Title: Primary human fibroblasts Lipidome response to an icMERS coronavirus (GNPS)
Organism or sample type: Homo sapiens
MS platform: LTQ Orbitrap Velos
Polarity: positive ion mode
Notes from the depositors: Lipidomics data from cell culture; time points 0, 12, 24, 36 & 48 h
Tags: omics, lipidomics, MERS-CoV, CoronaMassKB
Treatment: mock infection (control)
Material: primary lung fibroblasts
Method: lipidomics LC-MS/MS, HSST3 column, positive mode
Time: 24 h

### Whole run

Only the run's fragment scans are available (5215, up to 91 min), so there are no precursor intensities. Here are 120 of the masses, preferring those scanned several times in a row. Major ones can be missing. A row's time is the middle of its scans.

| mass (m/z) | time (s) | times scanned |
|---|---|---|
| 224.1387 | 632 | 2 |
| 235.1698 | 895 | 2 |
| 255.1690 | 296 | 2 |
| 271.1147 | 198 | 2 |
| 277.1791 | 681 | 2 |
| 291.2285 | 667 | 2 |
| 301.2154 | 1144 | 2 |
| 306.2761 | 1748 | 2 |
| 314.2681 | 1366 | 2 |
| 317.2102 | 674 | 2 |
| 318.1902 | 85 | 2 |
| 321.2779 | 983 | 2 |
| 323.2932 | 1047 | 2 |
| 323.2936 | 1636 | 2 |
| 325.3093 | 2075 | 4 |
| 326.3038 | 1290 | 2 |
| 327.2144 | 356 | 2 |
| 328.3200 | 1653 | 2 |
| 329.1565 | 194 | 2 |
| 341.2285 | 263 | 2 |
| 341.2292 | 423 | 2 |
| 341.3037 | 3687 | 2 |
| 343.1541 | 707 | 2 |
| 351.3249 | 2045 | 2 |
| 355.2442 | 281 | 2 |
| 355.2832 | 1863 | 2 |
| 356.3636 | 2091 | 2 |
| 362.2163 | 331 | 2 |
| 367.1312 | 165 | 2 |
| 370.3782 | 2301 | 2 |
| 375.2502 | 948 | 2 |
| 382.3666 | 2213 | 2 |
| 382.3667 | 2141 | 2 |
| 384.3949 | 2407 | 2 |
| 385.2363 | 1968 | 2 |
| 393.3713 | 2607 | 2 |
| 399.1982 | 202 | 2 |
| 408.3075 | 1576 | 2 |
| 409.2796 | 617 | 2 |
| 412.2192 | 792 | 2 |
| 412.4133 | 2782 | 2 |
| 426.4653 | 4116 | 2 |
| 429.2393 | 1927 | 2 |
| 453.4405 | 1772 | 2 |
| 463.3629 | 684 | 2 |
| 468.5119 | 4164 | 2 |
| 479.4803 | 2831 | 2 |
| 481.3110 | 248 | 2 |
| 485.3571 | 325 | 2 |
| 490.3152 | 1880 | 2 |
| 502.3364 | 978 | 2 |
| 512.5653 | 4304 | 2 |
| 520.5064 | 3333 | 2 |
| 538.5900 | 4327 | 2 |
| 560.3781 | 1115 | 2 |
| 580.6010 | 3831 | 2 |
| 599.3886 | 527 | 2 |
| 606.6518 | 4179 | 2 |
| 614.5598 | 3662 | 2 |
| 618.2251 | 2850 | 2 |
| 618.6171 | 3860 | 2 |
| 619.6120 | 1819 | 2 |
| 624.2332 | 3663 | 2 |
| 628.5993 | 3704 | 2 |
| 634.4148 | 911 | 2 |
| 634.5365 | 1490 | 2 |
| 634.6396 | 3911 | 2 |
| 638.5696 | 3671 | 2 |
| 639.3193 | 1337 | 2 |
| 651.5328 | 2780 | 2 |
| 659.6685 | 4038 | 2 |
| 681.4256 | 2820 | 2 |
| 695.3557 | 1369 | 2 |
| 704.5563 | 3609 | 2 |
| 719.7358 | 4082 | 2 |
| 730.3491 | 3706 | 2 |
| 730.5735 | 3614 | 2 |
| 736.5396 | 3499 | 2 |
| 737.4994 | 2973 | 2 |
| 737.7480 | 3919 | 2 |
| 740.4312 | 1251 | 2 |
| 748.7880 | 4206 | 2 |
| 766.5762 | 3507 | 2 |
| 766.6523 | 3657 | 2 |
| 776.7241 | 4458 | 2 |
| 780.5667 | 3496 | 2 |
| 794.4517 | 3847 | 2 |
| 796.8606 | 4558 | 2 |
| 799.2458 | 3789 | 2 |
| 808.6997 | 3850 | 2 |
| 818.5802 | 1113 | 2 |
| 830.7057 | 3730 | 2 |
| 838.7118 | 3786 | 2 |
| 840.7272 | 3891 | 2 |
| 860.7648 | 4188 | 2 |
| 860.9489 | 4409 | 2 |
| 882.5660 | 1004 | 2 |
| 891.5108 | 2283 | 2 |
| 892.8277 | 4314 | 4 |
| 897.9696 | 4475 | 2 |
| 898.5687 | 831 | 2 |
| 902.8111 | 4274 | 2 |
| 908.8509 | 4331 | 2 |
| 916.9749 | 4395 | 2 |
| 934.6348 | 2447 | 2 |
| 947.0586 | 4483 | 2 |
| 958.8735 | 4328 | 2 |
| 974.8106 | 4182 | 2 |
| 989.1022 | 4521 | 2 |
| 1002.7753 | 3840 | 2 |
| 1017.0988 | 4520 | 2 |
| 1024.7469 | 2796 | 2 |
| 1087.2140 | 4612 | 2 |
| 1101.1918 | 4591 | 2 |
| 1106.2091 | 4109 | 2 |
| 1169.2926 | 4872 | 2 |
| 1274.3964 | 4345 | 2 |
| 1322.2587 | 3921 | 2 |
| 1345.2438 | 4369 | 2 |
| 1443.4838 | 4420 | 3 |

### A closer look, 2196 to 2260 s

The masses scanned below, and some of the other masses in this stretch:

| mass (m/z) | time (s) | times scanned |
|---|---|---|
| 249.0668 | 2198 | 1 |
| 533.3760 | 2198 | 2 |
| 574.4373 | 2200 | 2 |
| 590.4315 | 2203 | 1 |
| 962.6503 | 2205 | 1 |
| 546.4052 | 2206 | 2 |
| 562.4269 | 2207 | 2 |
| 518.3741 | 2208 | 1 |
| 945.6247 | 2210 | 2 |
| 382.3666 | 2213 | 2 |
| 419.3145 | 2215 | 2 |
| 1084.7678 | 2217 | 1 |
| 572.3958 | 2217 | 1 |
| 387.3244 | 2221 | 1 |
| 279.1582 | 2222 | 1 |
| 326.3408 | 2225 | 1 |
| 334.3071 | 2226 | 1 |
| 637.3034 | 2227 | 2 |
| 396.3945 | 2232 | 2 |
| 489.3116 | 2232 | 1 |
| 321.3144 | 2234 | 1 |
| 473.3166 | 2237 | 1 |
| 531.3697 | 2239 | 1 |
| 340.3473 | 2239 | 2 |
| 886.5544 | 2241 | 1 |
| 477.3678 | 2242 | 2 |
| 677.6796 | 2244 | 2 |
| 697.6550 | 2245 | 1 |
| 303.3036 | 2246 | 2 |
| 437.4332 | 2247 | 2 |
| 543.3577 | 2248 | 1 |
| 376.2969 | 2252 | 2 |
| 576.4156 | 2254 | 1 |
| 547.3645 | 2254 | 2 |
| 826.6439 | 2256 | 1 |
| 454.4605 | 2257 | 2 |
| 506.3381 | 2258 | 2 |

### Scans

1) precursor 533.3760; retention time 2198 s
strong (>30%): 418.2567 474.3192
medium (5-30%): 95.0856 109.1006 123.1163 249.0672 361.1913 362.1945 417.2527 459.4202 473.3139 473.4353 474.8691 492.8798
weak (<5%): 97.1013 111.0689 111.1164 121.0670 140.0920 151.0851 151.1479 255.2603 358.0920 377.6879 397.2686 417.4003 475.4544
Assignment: By mass alone: 123.1163 C9H15+, 109.1006 C8H13+, 95.0856 C7H11+. Formula: undetermined. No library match.

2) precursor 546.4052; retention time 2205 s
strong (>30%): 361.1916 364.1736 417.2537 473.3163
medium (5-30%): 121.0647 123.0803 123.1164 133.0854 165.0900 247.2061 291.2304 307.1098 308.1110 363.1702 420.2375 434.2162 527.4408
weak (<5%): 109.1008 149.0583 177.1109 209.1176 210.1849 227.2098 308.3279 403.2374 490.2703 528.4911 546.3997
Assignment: By mass alone: 123.1164 C9H15+, 123.0803 C8H11O+, 121.0647 C8H9O+. Formula: undetermined. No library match.

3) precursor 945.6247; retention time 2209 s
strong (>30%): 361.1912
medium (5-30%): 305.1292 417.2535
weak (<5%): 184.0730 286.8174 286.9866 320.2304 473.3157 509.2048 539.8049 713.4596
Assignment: Best ion formula, uncertain: C58H91O6P2+. Estimated probability 0.65.
Peaks: 305.1292 = C17H22O3P+
Chance of each structure for C29H45O3P [2M+H]+: bis(2,4-ditert-butylphenyl) methyl phosphite, COP(Oc1ccc(C(C)(C)C)cc1C(C)(C)C)Oc1ccc(C(C)(C)C)cc1C(C)(C)C (0.29); CC(C)(C)c1ccc(OP(C)(=O)Oc2ccc(C(C)(C)C)cc2C(C)(C)C)c(C(C)(C)C)c1 (0.11); not listed (0.60)

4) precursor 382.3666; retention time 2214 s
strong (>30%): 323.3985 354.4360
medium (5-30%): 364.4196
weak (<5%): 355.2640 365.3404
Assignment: Best ion formula, uncertain: C24H48NO2+. Some main peaks are unassigned, so the spectrum may be mixed.

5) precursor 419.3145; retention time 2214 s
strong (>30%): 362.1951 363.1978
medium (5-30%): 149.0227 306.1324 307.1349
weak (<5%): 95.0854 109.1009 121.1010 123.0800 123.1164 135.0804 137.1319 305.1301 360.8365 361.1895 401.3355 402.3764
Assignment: C26H43O4+; most likely C26H42O4 as [M+H]+. No structure assigned. Some main peaks are unassigned, so the spectrum may be mixed.

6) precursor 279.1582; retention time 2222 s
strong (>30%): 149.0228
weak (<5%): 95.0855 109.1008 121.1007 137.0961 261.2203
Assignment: Putatively Dibutyl phthalate (C16H22O4, [M+H]+): CCCCOC(=O)c1ccccc1C(=O)OCCCC No standard was run, so an isomer is possible.
Peaks: 95.0855 = C7H11+; 109.1008 = C8H13+; 121.1007 = C9H13+; 137.0961 = C9H13O+; 149.0228 = C8H5O3+

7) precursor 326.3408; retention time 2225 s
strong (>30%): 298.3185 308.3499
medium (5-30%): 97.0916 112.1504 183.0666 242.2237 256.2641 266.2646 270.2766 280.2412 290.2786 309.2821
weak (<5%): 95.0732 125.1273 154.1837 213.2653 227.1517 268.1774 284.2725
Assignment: Best ion formula, uncertain: C21H44NO+. This scan alone may not settle the call.

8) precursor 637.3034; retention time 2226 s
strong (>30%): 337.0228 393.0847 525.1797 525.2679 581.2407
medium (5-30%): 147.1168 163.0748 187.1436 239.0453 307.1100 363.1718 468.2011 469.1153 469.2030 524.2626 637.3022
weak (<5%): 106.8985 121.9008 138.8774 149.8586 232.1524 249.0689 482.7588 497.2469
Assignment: [M+H]+ of C33H50O8P2; best candidate, uncertain: CC(C)(C)c1ccc(OP2(=O)OCC3(CO2)COP(=O)(Oc2ccc(C(C)(C)C)cc2C(C)(C)C)OC3)c(C(C)(C)C)c1. Estimated probability 0.61.
Peaks: 147.1168 = C11H15+; 163.0748 = C10H11O2+; 239.0453 = C11H12O4P+; 337.0228 = C11H15O8P2+; 363.1718 = C20H28O4P+; 393.0847 = C15H23O8P2+; 469.1153 = C21H27O8P2+; 525.1797 = C25H35O8P2+; 525.2679 = C31H43O3P2+; 581.2407 = C29H43O8P2+ loss of C4H8; 637.3022 = C33H51O8P2+ precursor
Chance of each structure for C33H50O8P2 [M+H]+: CC(C)(C)c1ccc(OP2(=O)OCC3(CO2)COP(=O)(Oc2ccc(C(C)(C)C)cc2C(C)(C)C)OC3)c(C(C)(C)C)c1 (0.61); not listed (0.39)

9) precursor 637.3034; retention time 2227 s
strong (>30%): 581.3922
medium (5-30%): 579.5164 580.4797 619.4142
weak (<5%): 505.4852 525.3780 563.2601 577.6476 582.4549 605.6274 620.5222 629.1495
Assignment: Best ion formula, uncertain: C33H51O8P2+. This scan alone may not settle the call. Some main peaks are unassigned, so the spectrum may be mixed.

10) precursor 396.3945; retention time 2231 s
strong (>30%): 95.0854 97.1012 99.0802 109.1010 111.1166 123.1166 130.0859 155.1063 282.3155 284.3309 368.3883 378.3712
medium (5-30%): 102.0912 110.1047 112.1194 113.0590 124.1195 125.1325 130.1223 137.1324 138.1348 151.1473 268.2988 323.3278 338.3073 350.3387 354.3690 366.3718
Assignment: By mass alone: 155.1063 C9H15O2+, 151.1473 C11H19+, 137.1324 C10H17+, 130.1223 C7H16NO+, 130.0859 C6H12NO2+, 125.1325 C9H17+, 123.1166 C9H15+, 111.1166 C8H15+, 109.1010 C8H13+, 102.0912 C5H12NO+, 99.0802 C6H11O+, 97.1012 C7H13+, 95.0854 C7H11+. Formula: undetermined. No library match.

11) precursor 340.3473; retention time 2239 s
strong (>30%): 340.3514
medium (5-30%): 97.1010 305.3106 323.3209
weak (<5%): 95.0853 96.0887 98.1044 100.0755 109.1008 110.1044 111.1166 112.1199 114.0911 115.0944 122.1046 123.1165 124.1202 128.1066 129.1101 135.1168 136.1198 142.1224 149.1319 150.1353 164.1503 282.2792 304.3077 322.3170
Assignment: Precursor loses NH3 to 323.3209, H2O + NH3 to 305.3106. By mass alone: 135.1168 C10H15+, 123.1165 C9H15+, 114.0911 C6H12NO+, 111.1166 C8H15+, 109.1008 C8H13+, 100.0755 C5H10NO+, 97.1010 C7H13+, 95.0853 C7H11+. Formula: undetermined. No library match.

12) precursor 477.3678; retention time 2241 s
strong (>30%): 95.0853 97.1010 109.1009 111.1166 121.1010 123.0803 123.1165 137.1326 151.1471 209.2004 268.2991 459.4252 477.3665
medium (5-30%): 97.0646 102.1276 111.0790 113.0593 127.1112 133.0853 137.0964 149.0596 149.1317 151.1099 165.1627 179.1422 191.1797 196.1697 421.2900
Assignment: By mass alone: 165.1627 C12H21+, 151.1471 C11H19+, 149.1317 C11H17+, 137.1326 C10H17+, 137.0964 C9H13O+, 123.1165 C9H15+, 123.0803 C8H11O+, 121.1010 C9H13+, 111.1166 C8H15+, 109.1009 C8H13+, 102.1276 C6H16N+, 97.1010 C7H13+, 97.0646 C6H9O+, 95.0853 C7H11+. Candidate ion formulas, none certain: C28H49N2O4+ 0.43. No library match.

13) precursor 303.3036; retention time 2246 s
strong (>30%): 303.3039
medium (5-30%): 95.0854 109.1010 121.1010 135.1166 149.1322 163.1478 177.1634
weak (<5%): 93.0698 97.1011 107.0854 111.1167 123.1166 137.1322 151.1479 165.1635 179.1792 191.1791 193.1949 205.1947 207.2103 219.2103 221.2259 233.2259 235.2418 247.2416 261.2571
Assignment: Ion formula C22H39+; adduct and structure open. Estimated probability 1.00.
Peaks: 93.0698 = C7H9+; 95.0854 = C7H11+; 97.1011 = C7H13+; 107.0854 = C8H11+; 109.1010 = C8H13+; 111.1167 = C8H15+; 121.1010 = C9H13+; 123.1166 = C9H15+; 135.1166 = C10H15+; 137.1322 = C10H17+; 149.1322 = C11H17+; 151.1479 = C11H19+; 163.1478 = C12H19+; 165.1635 = C12H21+; 177.1634 = C13H21+; 191.1791 = C14H23+; 193.1949 = C14H25+; 205.1947 = C15H25+ loss of C7H14; 207.2103 = C15H27+ loss of C7H12; 219.2103 = C16H27+ loss of C6H12; 221.2259 = C16H29+ loss of C6H10; 233.2259 = C17H29+ loss of C5H10; 247.2416 = C18H31+ loss of C4H8; 261.2571 = C19H33+ loss of C3H6; 303.3039 = C22H39+ precursor
Chance of each structure for C22H38 [M+H]+: CCC=CCC=CCC=CCC=CCCCCCCCCC (in silico) (0.11); not listed (0.89)

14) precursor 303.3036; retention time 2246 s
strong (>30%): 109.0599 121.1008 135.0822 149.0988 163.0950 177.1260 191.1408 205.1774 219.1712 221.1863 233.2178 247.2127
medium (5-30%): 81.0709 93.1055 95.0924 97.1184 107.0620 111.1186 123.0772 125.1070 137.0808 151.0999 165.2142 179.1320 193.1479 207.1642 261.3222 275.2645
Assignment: Best ion formula, uncertain: C22H39+. This scan alone may not settle the call. Some main peaks are unassigned, so the spectrum may be mixed.

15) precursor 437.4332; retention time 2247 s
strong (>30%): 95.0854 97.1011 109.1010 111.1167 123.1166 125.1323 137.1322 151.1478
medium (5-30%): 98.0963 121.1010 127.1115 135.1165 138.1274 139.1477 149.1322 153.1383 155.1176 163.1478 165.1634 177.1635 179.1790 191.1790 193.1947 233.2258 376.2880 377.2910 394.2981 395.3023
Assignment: C29H57O2+; most likely C29H56O2 as [M+H]+. No structure assigned. Estimated probability 0.86.
Peaks: 95.0854 = C7H11+; 97.1011 = C7H13+; 109.1010 = C8H13+; 111.1167 = C8H15+; 121.1010 = C9H13+; 123.1166 = C9H15+; 125.1323 = C9H17+; 127.1115 = C8H15O+; 135.1165 = C10H15+; 137.1322 = C10H17+; 139.1477 = C10H19+; 149.1322 = C11H17+; 151.1478 = C11H19+; 163.1478 = C12H19+; 165.1634 = C12H21+; 177.1635 = C13H21+; 179.1790 = C13H23+; 191.1790 = C14H23+; 193.1947 = C14H25+; 233.2258 = C17H29+

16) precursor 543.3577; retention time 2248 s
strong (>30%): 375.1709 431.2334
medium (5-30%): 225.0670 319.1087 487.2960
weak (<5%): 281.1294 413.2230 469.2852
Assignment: C33H52O4P+; most likely C33H51O4P as [M+H]+. No structure assigned. Estimated probability 0.90.
Peaks: 225.0670 = C11H14O3P+; 319.1087 = C17H20O4P+; 375.1709 = C21H28O4P+; 431.2334 = C25H36O4P+; 487.2960 = C29H44O4P+ loss of C4H8

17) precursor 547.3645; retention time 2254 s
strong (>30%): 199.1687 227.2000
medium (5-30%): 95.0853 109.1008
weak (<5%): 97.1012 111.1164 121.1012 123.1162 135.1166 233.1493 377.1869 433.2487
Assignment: By mass alone: 109.1008 C8H13+, 95.0853 C7H11+. Formula: undetermined. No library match.

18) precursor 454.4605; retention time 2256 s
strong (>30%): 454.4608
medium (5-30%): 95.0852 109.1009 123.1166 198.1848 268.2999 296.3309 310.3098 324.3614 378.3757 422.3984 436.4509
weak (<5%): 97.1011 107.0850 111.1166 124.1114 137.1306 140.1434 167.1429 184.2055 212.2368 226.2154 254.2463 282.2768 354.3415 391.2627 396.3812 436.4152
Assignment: Best ion formula, uncertain: C29H60NO2+. Estimated probability 0.83.
Peaks: 95.0852 = C7H11+; 97.1011 = C7H13+; 107.0850 = C8H11+; 109.1009 = C8H13+; 111.1166 = C8H15+; 123.1166 = C9H15+; 124.1114 = C8H14N+; 140.1434 = C9H18N+; 167.1429 = C11H19O+; 184.2055 = C12H26N+; 198.1848 = C12H24NO+; 212.2368 = C14H30N+; 226.2154 = C14H28NO+; 254.2463 = C16H32NO+; 268.2999 = C18H38N+; 296.3309 = C20H42N+; 310.3098 = C20H40NO+; 324.3614 = C22H46N+; 396.3812 = C25H50NO2+ loss of C4H10; 436.4509 = C29H58NO+ loss of H2O; 454.4608 = C29H60NO2+ precursor

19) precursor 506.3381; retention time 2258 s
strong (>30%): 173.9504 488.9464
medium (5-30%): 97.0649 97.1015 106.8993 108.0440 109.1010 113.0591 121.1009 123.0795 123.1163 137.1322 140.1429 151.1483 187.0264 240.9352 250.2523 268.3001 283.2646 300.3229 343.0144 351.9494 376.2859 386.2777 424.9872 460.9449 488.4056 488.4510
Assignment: By mass alone: 151.1483 C11H19+, 140.1429 C9H18N+, 137.1322 C10H17+, 123.1163 C9H15+, 121.1009 C9H13+, 109.1010 C8H13+, 97.1015 C7H13+, 97.0649 C6H9O+. Formula: undetermined. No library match.

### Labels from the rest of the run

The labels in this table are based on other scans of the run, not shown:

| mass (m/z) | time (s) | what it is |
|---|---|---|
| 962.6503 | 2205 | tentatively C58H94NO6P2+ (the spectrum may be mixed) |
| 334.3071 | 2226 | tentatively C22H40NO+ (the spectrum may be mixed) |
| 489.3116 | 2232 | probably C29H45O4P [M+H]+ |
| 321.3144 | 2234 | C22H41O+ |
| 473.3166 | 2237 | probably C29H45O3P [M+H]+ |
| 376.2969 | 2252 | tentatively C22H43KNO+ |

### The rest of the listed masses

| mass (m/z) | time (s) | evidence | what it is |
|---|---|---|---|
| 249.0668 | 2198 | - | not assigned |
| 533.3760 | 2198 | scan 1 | not assigned |
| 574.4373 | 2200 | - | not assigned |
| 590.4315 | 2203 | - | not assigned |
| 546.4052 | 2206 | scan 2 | not assigned |
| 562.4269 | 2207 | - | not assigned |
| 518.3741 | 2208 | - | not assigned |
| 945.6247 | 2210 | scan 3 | tentatively C58H91O6P2+ |
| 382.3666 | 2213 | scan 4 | tentatively C24H48NO2+ (the spectrum may be mixed) |
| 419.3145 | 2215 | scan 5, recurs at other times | probably C26H42O4 [M+H]+ (the spectrum may be mixed) (perhaps background, or a peak's tail) |
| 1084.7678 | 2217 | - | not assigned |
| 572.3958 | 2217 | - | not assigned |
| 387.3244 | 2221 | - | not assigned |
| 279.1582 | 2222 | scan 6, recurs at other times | putatively Dibutyl phthalate or an isomer, C16H22O4 [M+H]+, usually a lab contaminant (perhaps background, or a peak's tail) |
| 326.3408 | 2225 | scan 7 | tentatively C21H44NO+ |
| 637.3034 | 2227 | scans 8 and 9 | tentatively CC(C)(C)c1ccc(OP2(=O)OCC3(CO2)COP(=O)(Oc2ccc(C(C)(C)C)cc2C(C)(C)C)OC3)c(C(C)(C)C)c1, C33H50O8P2 [M+H]+, usually a lab contaminant |
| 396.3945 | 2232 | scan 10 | not assigned |
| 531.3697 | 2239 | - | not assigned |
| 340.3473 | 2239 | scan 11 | not assigned |
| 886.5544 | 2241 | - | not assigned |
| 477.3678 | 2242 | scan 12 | not assigned |
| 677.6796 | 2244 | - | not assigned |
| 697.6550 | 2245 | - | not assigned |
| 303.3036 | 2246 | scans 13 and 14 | C22H39+ |
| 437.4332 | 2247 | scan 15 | probably C29H56O2 [M+H]+ |
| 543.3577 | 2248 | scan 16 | probably C33H51O4P [M+H]+ |
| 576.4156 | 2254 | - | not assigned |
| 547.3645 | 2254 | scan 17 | not assigned |
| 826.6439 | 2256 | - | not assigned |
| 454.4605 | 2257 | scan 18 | tentatively C29H60NO2+ |
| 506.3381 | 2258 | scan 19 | not assigned |